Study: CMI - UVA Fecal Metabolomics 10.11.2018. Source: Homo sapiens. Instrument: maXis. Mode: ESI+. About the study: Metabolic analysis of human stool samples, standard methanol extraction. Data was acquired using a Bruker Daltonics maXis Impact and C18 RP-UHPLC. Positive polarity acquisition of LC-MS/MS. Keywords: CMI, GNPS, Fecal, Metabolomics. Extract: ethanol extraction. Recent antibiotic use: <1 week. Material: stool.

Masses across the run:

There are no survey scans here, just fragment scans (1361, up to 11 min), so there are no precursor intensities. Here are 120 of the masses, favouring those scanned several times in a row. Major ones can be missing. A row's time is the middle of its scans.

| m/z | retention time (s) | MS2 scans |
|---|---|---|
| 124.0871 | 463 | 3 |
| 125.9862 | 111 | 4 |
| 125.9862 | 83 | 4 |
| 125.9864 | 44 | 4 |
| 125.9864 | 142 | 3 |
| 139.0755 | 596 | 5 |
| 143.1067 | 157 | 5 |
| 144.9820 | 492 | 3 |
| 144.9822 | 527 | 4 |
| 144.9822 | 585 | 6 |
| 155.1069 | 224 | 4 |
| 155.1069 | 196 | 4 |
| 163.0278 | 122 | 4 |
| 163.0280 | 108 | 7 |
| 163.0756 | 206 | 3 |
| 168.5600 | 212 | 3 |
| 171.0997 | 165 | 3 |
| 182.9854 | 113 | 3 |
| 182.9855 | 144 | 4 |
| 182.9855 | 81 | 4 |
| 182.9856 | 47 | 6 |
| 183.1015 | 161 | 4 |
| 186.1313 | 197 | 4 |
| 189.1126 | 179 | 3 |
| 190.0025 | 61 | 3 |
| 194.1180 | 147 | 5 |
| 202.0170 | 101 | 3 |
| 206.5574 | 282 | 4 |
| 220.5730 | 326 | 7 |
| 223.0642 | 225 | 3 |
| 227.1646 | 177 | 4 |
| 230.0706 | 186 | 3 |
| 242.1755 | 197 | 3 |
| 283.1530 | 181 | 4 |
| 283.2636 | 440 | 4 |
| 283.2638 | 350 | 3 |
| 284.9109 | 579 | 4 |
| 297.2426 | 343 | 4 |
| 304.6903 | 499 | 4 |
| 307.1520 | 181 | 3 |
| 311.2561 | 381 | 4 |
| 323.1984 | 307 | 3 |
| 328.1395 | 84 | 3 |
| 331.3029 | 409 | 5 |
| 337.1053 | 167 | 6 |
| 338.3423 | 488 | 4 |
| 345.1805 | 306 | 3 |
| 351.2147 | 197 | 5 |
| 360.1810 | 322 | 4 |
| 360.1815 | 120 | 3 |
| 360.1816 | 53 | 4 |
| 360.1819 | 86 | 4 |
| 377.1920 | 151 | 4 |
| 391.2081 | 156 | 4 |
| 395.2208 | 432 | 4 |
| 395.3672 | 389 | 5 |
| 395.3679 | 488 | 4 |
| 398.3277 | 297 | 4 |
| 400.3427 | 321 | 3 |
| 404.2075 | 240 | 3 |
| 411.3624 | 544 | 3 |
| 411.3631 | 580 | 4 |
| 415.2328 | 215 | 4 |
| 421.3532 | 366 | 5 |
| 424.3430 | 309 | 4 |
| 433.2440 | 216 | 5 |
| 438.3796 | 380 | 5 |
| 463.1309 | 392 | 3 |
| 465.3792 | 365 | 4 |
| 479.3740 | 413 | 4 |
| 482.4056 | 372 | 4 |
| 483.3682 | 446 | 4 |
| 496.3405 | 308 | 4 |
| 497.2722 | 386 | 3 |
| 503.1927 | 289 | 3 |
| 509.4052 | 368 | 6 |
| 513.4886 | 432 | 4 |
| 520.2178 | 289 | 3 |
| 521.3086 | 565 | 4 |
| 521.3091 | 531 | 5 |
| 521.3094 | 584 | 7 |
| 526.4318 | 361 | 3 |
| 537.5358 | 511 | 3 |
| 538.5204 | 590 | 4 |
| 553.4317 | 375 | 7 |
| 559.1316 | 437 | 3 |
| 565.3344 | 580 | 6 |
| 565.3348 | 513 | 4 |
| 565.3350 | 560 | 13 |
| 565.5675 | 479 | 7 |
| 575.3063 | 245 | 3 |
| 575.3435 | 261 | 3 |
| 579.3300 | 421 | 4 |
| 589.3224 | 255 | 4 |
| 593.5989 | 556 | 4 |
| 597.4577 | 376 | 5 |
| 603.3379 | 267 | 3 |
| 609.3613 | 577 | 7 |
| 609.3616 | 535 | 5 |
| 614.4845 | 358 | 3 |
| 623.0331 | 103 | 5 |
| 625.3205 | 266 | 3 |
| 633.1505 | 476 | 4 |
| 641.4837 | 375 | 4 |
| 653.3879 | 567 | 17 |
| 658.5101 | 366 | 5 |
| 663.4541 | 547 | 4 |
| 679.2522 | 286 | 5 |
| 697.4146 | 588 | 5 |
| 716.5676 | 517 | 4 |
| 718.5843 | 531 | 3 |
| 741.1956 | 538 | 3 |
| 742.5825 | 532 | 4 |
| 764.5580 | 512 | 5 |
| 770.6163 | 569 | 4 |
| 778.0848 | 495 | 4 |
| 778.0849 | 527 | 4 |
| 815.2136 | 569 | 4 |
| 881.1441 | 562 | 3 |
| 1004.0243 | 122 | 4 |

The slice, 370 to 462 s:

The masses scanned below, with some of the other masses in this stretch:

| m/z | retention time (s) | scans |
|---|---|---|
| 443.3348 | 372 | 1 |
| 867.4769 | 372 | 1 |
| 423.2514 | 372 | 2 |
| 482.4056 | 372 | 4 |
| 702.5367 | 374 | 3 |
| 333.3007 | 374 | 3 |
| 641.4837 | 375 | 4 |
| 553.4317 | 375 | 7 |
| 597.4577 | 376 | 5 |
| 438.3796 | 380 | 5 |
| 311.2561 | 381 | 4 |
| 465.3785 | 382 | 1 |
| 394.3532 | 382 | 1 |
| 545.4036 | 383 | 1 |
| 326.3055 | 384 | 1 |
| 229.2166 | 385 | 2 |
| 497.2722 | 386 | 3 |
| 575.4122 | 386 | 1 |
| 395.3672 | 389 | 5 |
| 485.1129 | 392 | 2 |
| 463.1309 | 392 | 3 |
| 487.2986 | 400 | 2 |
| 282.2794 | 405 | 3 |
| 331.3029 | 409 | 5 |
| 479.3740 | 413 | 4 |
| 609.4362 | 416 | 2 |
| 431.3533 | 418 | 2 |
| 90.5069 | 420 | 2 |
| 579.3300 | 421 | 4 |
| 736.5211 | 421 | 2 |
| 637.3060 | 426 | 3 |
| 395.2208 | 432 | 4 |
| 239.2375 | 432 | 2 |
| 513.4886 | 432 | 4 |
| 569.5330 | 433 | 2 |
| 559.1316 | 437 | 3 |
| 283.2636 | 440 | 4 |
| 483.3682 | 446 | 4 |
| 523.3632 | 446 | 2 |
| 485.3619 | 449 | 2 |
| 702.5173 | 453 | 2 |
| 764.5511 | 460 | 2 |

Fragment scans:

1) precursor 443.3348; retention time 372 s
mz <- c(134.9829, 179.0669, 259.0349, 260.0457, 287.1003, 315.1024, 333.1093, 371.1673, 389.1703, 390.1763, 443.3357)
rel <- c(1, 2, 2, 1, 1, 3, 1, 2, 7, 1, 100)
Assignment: Composition C23H48NaO6+; not identified further. Another ion of the same compound would help confirm this.

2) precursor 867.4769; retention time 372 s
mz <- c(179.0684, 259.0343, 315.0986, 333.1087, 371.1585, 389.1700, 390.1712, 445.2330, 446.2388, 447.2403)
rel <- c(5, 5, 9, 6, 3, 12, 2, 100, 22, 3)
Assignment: Tentative composition C40H78NaO14P2+.
Peak assignments:
  445.2330 = C20H39NaO7P+
  389.1700 = C16H31NaO7P+
  259.0343 = C8H13NaO6P+
  179.0684 = C8H12NaO3+

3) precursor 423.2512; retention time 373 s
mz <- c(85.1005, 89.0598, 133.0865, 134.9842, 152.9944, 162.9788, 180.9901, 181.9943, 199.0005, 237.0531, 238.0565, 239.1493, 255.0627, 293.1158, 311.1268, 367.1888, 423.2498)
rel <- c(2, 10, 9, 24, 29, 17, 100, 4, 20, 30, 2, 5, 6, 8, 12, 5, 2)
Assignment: Likely dibutyl 2-dibutoxyphosphorylbutanedioate, CCCCOC(=O)CC(C(=O)OCCCC)P(=O)(OCCCC)OCCCC (C20H39O7P, [M+H]+).
Chance of each structure for C20H39O7P [M+H]+:
  dibutyl 2-dibutoxyphosphorylbutanedioate, CCCCOC(=O)CC(C(=O)OCCCC)P(=O)(OCCCC)OCCCC, p=0.76
  not listed, p=0.24
Peak assignments:
  423.2498 = C20H40O7P+ (precursor)
  367.1888 = C16H32O7P+ (loss of C4H8)
  255.0627 = C8H16O7P+
  237.0531 = C8H14O6P+
  199.0005 = C4H8O7P+
  180.9901 = C4H6O6P+
  162.9788 = C4H4O5P+
  152.9944 = C3H6O5P+
  134.9842 = C3H4O4P+
  133.0865 = C6H13O3+
  89.0598 = C4H9O2+

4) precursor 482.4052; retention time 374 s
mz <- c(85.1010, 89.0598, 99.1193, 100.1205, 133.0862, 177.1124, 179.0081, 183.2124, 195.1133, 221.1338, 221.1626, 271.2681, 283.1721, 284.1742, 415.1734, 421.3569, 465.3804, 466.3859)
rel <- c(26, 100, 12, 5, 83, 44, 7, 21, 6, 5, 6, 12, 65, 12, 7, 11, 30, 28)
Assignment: Ion C25H56NO7+, likely [M+NH4]+ of C25H52O7; structure open. Class: Organooxygen compounds. This scan alone may not settle the call.
Chance of each structure for C25H52O7 [M+NH4]+:
  CCCCCCCCCCCCCOCCOCCOCCOCCOCCOCCO, p=0.20
  CCCCCCCCCCCC(C)OCCOCCOCCOCCOCCOCCO (in silico), p=0.09
  not listed, p=0.71
Peak assignments:
  85.1010 = C6H13+

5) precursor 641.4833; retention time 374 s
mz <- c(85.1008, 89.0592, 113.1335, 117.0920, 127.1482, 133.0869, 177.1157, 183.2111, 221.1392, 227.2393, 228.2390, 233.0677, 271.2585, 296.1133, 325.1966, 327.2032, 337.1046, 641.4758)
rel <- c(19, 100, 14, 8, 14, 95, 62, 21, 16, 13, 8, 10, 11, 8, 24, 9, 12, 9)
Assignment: Tentative composition C33H69O11+. This scan alone may not settle the call.

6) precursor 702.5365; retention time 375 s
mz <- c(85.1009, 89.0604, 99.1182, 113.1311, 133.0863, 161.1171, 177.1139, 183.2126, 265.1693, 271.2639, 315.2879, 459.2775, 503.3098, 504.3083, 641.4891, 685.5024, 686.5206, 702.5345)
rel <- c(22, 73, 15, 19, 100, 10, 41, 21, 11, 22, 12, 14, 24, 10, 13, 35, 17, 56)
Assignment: Tentative composition C35H76NO12+. This scan alone may not settle the call.
Peak assignments:
  702.5345 = C35H76NO12+ (precursor)
  271.2639 = C17H35O2+
  177.1139 = C11H15NO+•
  161.1171 = C8H17O3+
  133.0863 = C6H13O3+
  89.0604 = C4H9O2+
  85.1009 = C6H13+

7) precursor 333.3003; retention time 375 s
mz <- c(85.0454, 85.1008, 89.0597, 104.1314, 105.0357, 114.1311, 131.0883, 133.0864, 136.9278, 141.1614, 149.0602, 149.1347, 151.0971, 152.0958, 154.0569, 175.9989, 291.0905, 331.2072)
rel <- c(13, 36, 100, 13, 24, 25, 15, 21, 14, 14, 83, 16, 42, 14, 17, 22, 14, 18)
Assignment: Ion C19H41O4+, likely [M+H]+ of C19H40O4; structure open.

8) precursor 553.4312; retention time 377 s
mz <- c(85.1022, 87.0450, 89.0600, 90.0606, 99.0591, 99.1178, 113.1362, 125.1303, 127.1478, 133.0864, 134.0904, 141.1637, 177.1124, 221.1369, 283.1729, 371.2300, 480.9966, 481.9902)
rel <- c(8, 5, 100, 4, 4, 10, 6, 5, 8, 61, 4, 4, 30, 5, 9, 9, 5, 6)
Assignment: Tentative composition C29H61O9+. This scan alone may not settle the call.
Peak assignments:
  177.1124 = C8H17O4+
  141.1637 = C10H21+
  133.0864 = C6H13O3+
  127.1478 = C9H19+
  89.0600 = C4H9O2+
  87.0450 = C4H7O2+

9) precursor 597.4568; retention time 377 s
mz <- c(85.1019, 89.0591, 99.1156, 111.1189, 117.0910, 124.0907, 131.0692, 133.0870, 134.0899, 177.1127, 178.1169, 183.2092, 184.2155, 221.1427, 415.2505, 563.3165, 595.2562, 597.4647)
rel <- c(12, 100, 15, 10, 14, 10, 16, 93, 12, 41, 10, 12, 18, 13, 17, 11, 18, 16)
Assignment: Tentative composition C31H65O10+. This scan alone may not settle the call.

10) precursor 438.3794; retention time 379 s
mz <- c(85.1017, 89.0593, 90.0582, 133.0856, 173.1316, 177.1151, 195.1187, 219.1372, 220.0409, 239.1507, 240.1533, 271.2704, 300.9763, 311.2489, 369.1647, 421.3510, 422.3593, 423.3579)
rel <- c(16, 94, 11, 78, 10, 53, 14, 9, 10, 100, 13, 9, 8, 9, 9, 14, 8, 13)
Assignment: Tentative composition C23H52NO6+.

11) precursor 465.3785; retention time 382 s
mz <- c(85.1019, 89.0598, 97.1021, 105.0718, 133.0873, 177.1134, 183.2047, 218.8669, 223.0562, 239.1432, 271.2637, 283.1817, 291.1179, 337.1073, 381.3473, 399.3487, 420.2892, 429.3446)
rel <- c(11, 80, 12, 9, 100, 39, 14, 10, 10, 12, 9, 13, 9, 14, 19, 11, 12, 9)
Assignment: Tentative composition C25H53O7+. This scan alone may not settle the call.

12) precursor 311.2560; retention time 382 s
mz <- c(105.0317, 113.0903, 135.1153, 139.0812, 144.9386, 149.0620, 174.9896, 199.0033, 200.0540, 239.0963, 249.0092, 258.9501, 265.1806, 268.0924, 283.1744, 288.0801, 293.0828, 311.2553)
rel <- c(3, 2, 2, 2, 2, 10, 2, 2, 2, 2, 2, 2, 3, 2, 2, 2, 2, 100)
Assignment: Composition C17H36NaO3+; not identified further. Another ion of the same compound would help confirm this.

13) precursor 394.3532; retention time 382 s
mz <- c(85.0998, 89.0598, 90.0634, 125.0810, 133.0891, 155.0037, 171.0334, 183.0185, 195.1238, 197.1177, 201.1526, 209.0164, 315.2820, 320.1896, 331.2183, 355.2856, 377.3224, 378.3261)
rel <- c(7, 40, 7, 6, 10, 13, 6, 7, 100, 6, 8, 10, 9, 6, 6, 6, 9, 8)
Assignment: Tentative composition C21H48NO5+.

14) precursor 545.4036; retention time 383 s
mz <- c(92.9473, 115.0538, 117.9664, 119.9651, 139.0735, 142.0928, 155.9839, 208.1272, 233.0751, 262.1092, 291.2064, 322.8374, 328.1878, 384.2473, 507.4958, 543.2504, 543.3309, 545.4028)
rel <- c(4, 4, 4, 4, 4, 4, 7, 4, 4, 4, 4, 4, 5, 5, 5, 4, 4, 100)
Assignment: Composition C28H58NaO8+; not identified further. Another ion of the same compound would help confirm this.

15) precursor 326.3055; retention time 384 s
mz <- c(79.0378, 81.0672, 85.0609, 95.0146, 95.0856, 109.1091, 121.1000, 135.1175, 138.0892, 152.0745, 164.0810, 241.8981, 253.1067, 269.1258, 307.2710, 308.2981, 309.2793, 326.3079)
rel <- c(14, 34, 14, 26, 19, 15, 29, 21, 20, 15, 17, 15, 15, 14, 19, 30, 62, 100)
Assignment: Mass differences fit NH3 to 309.2793. Small ions: 95.0856 C7H11+.

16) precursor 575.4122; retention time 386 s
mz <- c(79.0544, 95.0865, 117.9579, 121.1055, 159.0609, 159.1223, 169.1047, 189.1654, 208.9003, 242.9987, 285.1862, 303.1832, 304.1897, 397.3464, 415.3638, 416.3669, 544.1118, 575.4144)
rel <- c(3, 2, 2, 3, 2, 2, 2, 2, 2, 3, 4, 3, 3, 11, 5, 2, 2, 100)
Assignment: Tentative composition C29H60NaO9+. Another ion of the same compound would help confirm this.

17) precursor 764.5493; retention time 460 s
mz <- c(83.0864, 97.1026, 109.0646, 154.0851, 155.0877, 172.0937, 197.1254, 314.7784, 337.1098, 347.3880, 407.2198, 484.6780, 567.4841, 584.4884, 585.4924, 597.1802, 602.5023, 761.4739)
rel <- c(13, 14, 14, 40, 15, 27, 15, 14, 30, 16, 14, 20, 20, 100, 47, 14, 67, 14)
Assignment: Small ions: 109.0646 C7H9O+.

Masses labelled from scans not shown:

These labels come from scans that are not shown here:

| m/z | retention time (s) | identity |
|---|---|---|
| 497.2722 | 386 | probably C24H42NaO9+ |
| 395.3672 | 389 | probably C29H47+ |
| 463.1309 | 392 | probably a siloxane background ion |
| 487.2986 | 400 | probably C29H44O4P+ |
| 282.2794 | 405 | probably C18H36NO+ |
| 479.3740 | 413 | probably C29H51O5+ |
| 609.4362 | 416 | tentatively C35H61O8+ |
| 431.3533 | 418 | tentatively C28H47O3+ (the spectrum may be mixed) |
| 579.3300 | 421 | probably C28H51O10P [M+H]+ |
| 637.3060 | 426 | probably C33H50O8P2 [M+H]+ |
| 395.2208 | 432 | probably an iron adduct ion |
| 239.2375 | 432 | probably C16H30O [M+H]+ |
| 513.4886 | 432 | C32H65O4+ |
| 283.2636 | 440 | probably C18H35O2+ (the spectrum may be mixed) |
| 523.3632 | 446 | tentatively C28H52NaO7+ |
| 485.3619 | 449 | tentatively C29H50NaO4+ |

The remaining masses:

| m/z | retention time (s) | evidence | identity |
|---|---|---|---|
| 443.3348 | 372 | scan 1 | probably C23H48NaO6+ |
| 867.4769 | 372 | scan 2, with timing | probably [2M+Na]+ of the molecule that gives 423.2514 (likely dibutyl 2-dibutoxyphosphorylbutanedioate), usually a lab contaminant |
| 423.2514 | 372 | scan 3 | likely dibutyl 2-dibutoxyphosphorylbutanedioate, C20H39O7P [M+H]+, usually a lab contaminant |
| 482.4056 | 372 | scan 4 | probably C25H52O7 [M+NH4]+, in a PEG-type series, so probably a contaminant |
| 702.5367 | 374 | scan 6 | tentatively C35H76NO12+, in a PEG-type series, so probably a contaminant |
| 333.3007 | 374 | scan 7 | probably C19H40O4 [M+H]+, in a PEG-type series, so probably a contaminant |
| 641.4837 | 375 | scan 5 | tentatively C33H69O11+, in a PEG-type series, so probably a contaminant |
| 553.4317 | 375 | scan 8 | tentatively C29H61O9+, in a PEG-type series, so probably a contaminant |
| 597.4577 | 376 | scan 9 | tentatively C31H65O10+, in a PEG-type series, so probably a contaminant |
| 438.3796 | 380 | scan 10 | tentatively C23H52NO6+, in a PEG-type series, so probably a contaminant |
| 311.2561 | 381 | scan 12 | probably C17H36NaO3+ |
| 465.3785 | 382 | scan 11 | tentatively C25H53O7+, in a PEG-type series, so probably a contaminant |
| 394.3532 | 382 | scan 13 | tentatively C21H48NO5+, in a PEG-type series, so probably a contaminant |
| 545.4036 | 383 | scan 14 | probably C28H58NaO8+ |
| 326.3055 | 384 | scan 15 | unknown |
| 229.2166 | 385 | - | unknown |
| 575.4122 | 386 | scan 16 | tentatively C29H60NaO9+ |
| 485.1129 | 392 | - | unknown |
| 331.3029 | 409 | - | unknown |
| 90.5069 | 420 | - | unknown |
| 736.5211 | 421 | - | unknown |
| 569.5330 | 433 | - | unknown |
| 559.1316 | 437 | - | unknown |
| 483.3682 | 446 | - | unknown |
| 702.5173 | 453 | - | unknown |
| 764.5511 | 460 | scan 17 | unknown |

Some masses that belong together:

- At 372 s, 2 masses probably come from one molecule, likely dibutyl 2-dibutoxyphosphorylbutanedioate (C20H39O7P), usually a lab contaminant: 423.2514 [M+H]+ and 867.4769 [2M+Na]+.